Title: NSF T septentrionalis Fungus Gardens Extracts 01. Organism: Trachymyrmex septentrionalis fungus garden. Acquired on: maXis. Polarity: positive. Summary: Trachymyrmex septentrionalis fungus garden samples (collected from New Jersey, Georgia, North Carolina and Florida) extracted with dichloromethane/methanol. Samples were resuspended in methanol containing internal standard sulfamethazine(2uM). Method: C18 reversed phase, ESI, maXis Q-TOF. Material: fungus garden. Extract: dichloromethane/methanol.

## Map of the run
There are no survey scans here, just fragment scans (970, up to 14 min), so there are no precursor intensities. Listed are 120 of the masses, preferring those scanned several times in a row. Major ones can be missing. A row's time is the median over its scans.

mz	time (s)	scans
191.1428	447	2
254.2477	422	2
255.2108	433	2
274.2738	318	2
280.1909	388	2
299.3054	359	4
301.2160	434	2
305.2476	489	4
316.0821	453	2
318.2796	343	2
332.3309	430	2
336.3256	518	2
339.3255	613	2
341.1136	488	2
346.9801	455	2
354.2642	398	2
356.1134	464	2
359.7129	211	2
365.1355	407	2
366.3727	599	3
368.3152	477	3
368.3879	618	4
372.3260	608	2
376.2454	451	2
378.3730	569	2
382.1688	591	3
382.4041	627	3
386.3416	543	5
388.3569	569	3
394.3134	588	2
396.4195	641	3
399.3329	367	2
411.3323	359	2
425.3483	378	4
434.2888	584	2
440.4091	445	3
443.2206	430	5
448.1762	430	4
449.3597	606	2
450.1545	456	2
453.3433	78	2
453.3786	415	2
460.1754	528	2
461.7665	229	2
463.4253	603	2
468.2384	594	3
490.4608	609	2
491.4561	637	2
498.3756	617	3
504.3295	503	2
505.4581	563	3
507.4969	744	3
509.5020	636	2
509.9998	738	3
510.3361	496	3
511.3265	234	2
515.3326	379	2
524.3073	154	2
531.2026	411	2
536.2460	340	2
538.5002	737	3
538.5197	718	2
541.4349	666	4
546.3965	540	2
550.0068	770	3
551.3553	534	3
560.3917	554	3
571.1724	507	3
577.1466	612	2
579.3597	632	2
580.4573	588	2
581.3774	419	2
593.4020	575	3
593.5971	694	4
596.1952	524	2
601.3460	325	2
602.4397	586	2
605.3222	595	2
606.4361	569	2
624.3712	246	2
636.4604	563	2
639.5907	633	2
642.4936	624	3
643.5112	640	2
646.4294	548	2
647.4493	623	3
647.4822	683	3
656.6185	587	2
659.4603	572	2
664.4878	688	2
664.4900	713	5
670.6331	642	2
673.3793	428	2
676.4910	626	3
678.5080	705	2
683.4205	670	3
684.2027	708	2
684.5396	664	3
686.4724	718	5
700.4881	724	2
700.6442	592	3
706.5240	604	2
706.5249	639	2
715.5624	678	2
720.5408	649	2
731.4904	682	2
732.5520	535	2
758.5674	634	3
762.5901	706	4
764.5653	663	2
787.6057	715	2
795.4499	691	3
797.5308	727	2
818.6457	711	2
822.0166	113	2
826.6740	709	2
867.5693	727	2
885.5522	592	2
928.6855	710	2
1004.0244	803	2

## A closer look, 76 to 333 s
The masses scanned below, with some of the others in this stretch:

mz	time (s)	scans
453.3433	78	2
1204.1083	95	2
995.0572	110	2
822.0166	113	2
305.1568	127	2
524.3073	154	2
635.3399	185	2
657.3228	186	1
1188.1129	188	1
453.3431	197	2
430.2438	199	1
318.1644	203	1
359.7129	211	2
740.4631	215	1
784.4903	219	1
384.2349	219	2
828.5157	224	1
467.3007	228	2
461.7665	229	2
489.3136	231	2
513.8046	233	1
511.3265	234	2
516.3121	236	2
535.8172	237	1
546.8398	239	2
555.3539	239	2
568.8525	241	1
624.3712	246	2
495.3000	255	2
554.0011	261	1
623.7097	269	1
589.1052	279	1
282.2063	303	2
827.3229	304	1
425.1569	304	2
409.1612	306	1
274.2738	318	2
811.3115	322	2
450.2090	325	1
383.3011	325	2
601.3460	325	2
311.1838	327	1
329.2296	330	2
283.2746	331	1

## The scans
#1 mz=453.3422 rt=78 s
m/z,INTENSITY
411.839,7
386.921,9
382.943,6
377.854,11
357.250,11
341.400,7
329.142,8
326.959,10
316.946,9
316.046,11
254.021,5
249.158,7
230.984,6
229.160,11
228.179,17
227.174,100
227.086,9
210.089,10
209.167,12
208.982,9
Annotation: Best ion formula, uncertain: C24H45N4O4+. This scan alone may not settle the call. Estimated probability 0.72.
Annotated peaks: 227.086 C18H11+ | 227.174 C12H23N2O2+ | 249.158 C14H21N2O2+ | 357.250 C17H33N4O4+ loss of C7H12

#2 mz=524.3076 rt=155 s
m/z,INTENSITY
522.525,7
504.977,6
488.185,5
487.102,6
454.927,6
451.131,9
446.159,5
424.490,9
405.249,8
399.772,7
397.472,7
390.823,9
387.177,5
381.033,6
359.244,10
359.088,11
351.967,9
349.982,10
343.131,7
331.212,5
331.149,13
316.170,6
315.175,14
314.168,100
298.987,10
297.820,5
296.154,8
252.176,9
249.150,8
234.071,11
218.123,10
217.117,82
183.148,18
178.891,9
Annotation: Ion formula C25H42N5O7+; adduct and structure open. This scan alone may not settle the call.

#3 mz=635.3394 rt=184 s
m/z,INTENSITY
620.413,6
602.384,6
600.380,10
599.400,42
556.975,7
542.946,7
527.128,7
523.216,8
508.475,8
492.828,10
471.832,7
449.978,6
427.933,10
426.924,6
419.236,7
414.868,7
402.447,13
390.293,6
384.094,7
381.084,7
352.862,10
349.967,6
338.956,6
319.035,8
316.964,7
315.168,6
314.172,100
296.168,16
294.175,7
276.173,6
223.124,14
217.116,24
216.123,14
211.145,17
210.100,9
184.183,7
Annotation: Likely formula C30H46N6O9 ([M+H]+, ion C30H47N6O9+). This scan alone may not settle the call. Estimated probability 0.88.
Candidates for C30H46N6O9 [M+H]+, with the chance of each: CC(C)CC(NC(=O)C1CCCN1C(=O)C1CCC(=O)N1)C(=O)N1CCCC1C(=O)N1CCCC1C(=O)NC(C(=O)O)C(C)O (in silico) 0.11 | not listed 0.89
Annotated peaks: 211.145 C11H19N2O2+ | 314.172 C14H24N3O5+ | 523.216 C22H31N6O9+

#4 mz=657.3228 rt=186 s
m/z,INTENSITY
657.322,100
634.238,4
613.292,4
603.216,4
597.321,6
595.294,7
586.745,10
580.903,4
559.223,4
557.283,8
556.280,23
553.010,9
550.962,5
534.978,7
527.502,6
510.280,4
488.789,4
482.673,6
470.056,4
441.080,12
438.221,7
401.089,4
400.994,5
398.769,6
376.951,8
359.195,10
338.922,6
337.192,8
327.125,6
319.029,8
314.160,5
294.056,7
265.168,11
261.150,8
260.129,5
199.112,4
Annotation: Elutes with scan 3, and together they fit one molecule, C30H46N6O9, as [M+H]+ there and [M+Na]+ here. The ion is then C30H46N6NaO9+.

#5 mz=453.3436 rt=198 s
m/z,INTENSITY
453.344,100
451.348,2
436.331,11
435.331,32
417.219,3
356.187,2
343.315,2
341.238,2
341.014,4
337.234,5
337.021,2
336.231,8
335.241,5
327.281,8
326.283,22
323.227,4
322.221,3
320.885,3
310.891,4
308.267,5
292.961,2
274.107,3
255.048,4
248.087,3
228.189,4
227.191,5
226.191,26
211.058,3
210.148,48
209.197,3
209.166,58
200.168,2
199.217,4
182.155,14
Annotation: Ion formula C24H45N4O4+; adduct and structure open. This scan alone may not settle the call. Estimated probability 0.97.
Annotated peaks: 199.217 C12H27N2+ | 226.191 C12H24N3O+ | 326.283 C23H36N+ | 435.331 C24H43N4O3+ loss of H2O | 453.344 C24H45N4O4+ precursor

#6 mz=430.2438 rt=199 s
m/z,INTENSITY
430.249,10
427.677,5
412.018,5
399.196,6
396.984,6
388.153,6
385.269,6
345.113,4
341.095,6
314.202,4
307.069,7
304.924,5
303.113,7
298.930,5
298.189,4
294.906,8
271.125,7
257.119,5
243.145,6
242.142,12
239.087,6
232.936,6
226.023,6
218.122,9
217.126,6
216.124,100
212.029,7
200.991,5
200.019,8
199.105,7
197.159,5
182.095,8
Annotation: Best ion formula, uncertain: C21H36NO8+. This scan alone may not settle the call.

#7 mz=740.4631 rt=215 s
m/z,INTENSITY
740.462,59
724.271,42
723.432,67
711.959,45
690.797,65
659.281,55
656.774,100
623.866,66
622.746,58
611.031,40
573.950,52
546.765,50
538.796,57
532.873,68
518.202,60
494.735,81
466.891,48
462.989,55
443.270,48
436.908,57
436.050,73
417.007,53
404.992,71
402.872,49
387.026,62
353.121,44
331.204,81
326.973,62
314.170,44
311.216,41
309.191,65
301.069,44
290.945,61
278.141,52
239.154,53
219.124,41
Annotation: Best ion formula, uncertain: C32H70NO17+. This scan alone may not settle the call. Much of the strong signal is not assigned to this ion.

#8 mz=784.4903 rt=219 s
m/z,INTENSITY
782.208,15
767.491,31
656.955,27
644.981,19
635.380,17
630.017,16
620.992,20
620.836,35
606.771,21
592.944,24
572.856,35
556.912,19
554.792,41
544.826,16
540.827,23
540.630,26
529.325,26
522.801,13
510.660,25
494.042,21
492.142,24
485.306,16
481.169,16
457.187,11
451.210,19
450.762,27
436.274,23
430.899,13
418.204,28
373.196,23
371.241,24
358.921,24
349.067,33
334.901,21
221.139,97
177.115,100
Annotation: Best ion formula, uncertain: C34H74NO18+. Much of the strong signal is not assigned to this ion.

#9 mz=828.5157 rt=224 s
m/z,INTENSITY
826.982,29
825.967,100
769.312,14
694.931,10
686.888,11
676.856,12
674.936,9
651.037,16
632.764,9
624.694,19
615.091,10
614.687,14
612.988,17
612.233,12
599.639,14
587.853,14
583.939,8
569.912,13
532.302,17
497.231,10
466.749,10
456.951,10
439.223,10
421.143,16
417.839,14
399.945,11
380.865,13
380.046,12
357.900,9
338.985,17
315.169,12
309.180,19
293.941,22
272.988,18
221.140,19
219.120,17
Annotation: Best ion formula, uncertain: C36H78NO19+. This scan alone may not settle the call. Much of the strong signal is not assigned to this ion.

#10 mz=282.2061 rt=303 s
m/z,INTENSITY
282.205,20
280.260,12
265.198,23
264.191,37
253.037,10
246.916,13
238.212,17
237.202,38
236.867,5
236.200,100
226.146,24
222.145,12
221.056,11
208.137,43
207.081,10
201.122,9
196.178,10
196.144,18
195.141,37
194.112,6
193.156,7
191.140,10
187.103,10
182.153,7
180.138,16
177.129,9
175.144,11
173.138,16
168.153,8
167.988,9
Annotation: Ion formula C16H28NO3+; adduct and structure open. Much of the strong signal is not assigned to this ion.

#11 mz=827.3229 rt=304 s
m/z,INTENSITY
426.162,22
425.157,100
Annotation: Best ion formula, uncertain: C44H52NaO14+. Estimated probability 0.73.

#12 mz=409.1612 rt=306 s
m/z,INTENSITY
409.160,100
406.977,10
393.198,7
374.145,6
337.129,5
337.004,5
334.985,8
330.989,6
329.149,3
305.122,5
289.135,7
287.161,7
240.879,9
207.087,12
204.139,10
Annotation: Best ion formula, uncertain: C22H26NaO6+. Another ion of the same compound would help confirm this.

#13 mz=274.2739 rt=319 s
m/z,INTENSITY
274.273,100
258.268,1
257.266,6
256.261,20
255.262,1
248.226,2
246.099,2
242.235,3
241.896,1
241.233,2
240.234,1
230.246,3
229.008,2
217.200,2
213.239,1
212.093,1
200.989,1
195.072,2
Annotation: Ion formula C16H36NO2+; adduct and structure open. This scan alone may not settle the call.

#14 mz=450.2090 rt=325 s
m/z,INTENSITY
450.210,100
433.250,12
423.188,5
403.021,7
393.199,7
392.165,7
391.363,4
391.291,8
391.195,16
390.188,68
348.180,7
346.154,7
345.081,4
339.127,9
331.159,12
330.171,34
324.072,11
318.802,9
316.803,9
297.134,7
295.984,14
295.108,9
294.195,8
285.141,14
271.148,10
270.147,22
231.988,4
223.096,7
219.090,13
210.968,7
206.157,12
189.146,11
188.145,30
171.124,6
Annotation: Mass differences fit C2H4O2 to 390.188, C6H12O6 to 270.147. No confident formula. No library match.

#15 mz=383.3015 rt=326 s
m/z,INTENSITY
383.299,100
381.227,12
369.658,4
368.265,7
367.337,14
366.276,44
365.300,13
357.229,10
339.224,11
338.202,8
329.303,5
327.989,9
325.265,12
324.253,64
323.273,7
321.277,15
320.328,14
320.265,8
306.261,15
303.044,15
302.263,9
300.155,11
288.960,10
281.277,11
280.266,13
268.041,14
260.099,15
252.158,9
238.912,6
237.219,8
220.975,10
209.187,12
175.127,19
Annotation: Tentative formulas, best first: C20H39N4O3+ 0.70. Top candidate: [M+H]+ of C20H38N4O3. Assuming C20H39N4O3+: assigned product ions: 366.276 C20H36N3O3+, 324.253 C19H34NO3+. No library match.

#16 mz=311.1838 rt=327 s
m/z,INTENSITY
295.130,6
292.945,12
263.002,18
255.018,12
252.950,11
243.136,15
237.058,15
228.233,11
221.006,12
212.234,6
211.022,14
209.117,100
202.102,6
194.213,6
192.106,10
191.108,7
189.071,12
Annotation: Ion formula C17H27O5+; adduct and structure open. This scan alone may not settle the call. Much of the strong signal is not assigned to this ion.

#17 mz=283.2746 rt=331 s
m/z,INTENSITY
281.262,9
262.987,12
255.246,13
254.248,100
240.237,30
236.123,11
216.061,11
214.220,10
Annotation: Likely formula C17H34N2O ([M+H]+, ion C17H35N2O+). This scan alone may not settle the call. Estimated probability 0.81.
Candidates for C17H34N2O [M+H]+, with the chance of each: 1-(1,4-diazepan-1-yl)dodecan-1-one, CCCCCCCCCCCC(=O)N1CCCNCC1 0.16 | N-methyl-N-pyrrolidin-3-yldodecanamide, CCCCCCCCCCCC(=O)N(C)C1CCNC1 0.03 | not listed 0.81
Annotated peaks: 254.248 C16H32NO+ loss of CH3N

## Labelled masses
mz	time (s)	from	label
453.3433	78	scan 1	tentatively C24H45N4O4+
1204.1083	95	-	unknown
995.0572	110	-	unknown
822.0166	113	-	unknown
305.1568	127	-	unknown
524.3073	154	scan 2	probably C25H42N5O7+
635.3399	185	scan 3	probably C30H46N6O9 [M+H]+
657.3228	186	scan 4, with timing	probably [M+Na]+ of the molecule that gives 635.3399 (C30H46N6O9)
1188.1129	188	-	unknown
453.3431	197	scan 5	probably C24H45N4O4+
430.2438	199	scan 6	tentatively C21H36NO8+
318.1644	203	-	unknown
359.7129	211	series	probably an ethoxylated polymer, in a series 44.026 Da apart in neutral mass
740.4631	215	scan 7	tentatively C32H70NO17+ (the spectrum may be mixed)
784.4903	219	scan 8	tentatively C34H74NO18+ (the spectrum may be mixed)
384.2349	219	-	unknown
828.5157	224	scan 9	tentatively C36H78NO19+ (the spectrum may be mixed)
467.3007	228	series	probably an ethoxylated polymer, in a series 44.026 Da apart in neutral mass
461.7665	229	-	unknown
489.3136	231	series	probably an ethoxylated polymer, in a series 44.026 Da apart in neutral mass
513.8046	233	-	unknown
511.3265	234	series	probably an ethoxylated polymer, in a series 44.026 Da apart in neutral mass
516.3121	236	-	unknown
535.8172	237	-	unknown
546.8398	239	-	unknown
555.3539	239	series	probably an ethoxylated polymer, in a series 44.026 Da apart in neutral mass
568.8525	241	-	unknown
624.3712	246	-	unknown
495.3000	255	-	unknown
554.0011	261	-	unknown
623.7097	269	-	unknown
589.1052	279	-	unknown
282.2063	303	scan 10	probably C16H28NO3+ (the spectrum may be mixed)
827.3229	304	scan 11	tentatively C44H52NaO14+
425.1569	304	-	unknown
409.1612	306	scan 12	tentatively C22H26NaO6+
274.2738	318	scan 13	probably C16H36NO2+
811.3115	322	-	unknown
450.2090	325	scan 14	unknown
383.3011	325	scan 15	unknown
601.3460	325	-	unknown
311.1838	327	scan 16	probably C17H27O5+ (the spectrum may be mixed)
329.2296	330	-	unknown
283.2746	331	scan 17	probably C17H34N2O [M+H]+

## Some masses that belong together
- At 185 s, 2 masses probably come from one molecule, C30H46N6O9: 635.3399 [M+H]+ and 657.3228 [M+Na]+.